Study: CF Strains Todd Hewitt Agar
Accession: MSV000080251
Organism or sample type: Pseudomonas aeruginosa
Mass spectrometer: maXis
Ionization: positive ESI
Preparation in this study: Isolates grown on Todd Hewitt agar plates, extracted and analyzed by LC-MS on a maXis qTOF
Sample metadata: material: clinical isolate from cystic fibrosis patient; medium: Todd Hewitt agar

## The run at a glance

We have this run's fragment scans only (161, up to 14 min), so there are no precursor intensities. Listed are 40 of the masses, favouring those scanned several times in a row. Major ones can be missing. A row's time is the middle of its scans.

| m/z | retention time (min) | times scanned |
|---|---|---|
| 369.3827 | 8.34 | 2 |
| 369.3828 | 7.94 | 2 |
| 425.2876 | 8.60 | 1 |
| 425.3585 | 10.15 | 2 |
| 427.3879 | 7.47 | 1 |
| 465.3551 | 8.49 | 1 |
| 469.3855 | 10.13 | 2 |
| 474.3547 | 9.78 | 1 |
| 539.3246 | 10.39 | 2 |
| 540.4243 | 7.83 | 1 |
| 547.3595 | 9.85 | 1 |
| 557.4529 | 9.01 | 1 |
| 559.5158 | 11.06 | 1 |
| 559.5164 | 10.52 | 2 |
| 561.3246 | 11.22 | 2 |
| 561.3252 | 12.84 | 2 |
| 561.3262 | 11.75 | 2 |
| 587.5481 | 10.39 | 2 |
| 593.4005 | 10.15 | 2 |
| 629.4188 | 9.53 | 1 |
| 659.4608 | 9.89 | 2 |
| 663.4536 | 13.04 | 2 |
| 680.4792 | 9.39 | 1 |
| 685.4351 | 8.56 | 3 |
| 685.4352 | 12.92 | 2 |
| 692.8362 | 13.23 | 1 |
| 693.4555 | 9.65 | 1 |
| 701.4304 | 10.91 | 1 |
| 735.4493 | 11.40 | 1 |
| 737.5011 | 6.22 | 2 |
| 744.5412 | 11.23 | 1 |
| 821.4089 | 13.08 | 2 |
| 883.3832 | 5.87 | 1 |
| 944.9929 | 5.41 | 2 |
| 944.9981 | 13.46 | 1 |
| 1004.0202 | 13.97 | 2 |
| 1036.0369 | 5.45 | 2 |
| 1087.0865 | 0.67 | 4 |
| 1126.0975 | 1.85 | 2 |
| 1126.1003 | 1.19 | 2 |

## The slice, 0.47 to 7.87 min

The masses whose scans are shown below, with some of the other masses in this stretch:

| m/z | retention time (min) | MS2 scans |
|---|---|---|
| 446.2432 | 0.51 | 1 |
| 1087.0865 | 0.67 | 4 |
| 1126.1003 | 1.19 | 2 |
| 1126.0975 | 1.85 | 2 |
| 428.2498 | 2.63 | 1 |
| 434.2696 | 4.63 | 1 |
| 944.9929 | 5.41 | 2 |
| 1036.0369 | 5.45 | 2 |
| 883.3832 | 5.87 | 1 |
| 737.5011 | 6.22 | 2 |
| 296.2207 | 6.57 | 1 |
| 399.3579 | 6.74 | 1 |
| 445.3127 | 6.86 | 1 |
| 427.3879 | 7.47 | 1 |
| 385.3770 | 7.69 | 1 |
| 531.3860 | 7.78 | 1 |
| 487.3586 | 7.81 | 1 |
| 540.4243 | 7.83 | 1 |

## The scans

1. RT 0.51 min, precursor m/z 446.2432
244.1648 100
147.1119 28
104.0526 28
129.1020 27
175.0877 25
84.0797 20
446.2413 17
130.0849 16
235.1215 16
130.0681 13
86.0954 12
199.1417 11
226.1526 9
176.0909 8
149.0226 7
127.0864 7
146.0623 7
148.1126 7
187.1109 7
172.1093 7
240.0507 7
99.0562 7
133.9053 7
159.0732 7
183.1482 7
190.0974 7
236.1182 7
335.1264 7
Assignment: Best ion formula, uncertain: C19H36N5O5S+. (p = 0.58).
Structure candidates for C19H35N5O5S [M+H]+, most likely first: CSCCC(NC(=O)C(C)N)C(=O)N1CCCC1C(=O)NC(CCCCN)C(=O)O (in silico): 0.11; other: 0.89
Peak assignments: m/z 84.0797 C5H10N+; m/z 86.0954 C5H12N+; m/z 99.0562 C4H7N2O+; m/z 104.0526 C4H10NS+; m/z 127.0864 C6H11N2O+; m/z 129.1020 C6H13N2O+; m/z 130.0681 C6H12NS+; m/z 130.0849 C6H12NO2+; m/z 146.0623 C6H12NOS+; m/z 147.1119 C6H15N2O2+; m/z 149.0226 C8H5O3+; m/z 183.1482 C10H19N2O+; m/z 187.1109 C13H15O+; m/z 190.0974 C10H12N3O+; m/z 226.1526 C11H20N3O2+; m/z 244.1648 C11H22N3O3+; m/z 446.2413 C19H36N5O5S+ precursor

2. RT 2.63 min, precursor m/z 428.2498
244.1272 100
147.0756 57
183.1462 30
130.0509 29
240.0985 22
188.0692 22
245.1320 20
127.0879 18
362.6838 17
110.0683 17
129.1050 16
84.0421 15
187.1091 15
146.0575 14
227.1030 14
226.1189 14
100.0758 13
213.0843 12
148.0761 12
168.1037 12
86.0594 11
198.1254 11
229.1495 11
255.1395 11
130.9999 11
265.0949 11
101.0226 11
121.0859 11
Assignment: Best ion formula, uncertain: C19H34N5O6+. The call may need more than this one scan. (p = 0.59).
Peak assignments: m/z 86.0594 C4H8NO+; m/z 100.0758 C5H10NO+; m/z 101.0226 C4H5O3+; m/z 121.0859 C5H13O3+; m/z 147.0756 C5H11N2O3+; m/z 188.0692 C11H10NO2+; m/z 198.1254 C14H16N+; m/z 226.1189 C10H16N3O3+; m/z 227.1030 C10H15N2O4+; m/z 244.1272 C10H18N3O4+ (loss of C9H16N2O2)

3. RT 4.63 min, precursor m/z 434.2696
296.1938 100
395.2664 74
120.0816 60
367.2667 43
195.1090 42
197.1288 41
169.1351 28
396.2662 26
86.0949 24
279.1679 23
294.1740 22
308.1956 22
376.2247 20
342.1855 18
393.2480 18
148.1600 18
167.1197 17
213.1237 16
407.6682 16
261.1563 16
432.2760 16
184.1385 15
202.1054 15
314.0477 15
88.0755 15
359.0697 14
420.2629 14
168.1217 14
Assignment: By mass alone: 120.0816 C8H10N+, 88.0755 C4H10NO+, 86.0949 C5H12N+. No confident formula. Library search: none.

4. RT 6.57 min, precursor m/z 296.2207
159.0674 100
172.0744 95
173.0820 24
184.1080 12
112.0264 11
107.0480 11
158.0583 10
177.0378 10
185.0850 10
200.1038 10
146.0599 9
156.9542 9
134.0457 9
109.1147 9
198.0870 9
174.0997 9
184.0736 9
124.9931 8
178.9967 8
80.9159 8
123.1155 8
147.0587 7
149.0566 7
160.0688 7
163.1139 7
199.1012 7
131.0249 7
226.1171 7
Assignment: Best ion formula, uncertain: C17H30NO3+. A better scan would help confirm this. Much of the strong signal is not assigned to this ion.

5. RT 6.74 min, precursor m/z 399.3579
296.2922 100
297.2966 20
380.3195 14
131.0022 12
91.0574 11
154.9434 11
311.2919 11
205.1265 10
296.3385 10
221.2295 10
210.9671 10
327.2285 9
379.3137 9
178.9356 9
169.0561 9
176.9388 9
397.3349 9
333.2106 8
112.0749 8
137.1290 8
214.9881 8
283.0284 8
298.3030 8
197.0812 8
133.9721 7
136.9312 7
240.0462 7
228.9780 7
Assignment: C23H47N2O3+; most likely C23H46N2O3 as [M+H]+. No structure assigned. (p = 0.78). Class: Carboxylic acids and derivatives.
Structure candidates for C23H46N2O3 [M+H]+, most likely first: pendecamaine, CCCCCCCCCCCCCCCC(=O)NCCC[N+](C)(C)CC(=O)[O-]: 0.47; other: 0.53
Peak assignments: m/z 112.0749 C6H10NO+; m/z 296.2922 C19H38NO+ (loss of C4H9NO2); m/z 311.2919 C20H39O2+ (loss of C3H8N2O)

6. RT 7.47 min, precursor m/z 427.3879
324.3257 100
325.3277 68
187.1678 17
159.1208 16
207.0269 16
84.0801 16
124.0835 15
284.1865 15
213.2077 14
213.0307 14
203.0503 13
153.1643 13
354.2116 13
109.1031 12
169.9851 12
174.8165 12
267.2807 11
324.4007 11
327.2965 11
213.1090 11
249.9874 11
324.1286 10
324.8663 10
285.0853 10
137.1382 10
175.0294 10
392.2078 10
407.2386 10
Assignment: Best ion formula, uncertain: C25H51N2O3+. Much of the strong signal is not assigned to this ion.

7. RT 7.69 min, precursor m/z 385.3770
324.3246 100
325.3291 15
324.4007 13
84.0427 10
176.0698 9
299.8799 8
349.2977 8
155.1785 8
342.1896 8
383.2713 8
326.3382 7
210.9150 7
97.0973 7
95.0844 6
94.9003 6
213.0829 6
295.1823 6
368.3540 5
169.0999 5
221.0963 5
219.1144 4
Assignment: [M+H]+ of C23H48N2O2; a weak lead is N,N-dimethyl-3-(octadecanoylamino)propan-1-amine oxide, CCCCCCCCCCCCCCCCCC(=O)NCCC[N+](C)(C)[O-] or something close to it. A better scan would help confirm this. (p = 0.51).
Peak assignments: m/z 95.0844 C7H11+; m/z 155.1785 C11H23+; m/z 324.3246 C21H42NO+ (loss of C2H7NO); m/z 326.3382 C21H44NO+ (loss of C2H5NO); m/z 368.3540 C23H46NO2+ (loss of NH3)

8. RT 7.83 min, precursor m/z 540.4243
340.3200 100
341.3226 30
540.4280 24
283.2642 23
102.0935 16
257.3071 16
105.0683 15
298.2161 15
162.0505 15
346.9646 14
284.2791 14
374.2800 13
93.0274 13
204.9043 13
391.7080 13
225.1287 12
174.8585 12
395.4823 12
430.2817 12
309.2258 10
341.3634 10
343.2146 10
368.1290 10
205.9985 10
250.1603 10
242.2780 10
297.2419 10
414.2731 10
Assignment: Best ion formula, uncertain: C31H58NO6+.

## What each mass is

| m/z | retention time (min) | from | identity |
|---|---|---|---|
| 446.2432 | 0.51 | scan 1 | tentatively C19H36N5O5S+ |
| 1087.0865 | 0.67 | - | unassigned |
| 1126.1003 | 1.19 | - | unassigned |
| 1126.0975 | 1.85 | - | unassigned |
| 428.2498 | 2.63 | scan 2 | tentatively C19H34N5O6+ |
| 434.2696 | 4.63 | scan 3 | unassigned |
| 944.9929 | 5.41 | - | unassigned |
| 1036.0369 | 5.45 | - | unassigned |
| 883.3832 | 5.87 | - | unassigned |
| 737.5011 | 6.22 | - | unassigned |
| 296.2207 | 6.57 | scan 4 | tentatively C17H30NO3+ (the spectrum may be mixed) |
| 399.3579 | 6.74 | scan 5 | probably C23H46N2O3 [M+H]+ |
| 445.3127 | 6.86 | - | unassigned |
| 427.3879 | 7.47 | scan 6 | tentatively C25H51N2O3+ (the spectrum may be mixed) |
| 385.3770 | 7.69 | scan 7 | tentatively N,N-dimethyl-3-(octadecanoylamino)propan-1-amine oxide or an isomer, C23H48N2O2 [M+H]+, usually a lab contaminant |
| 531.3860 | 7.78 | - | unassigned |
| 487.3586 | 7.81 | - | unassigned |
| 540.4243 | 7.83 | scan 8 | tentatively C31H58NO6+ |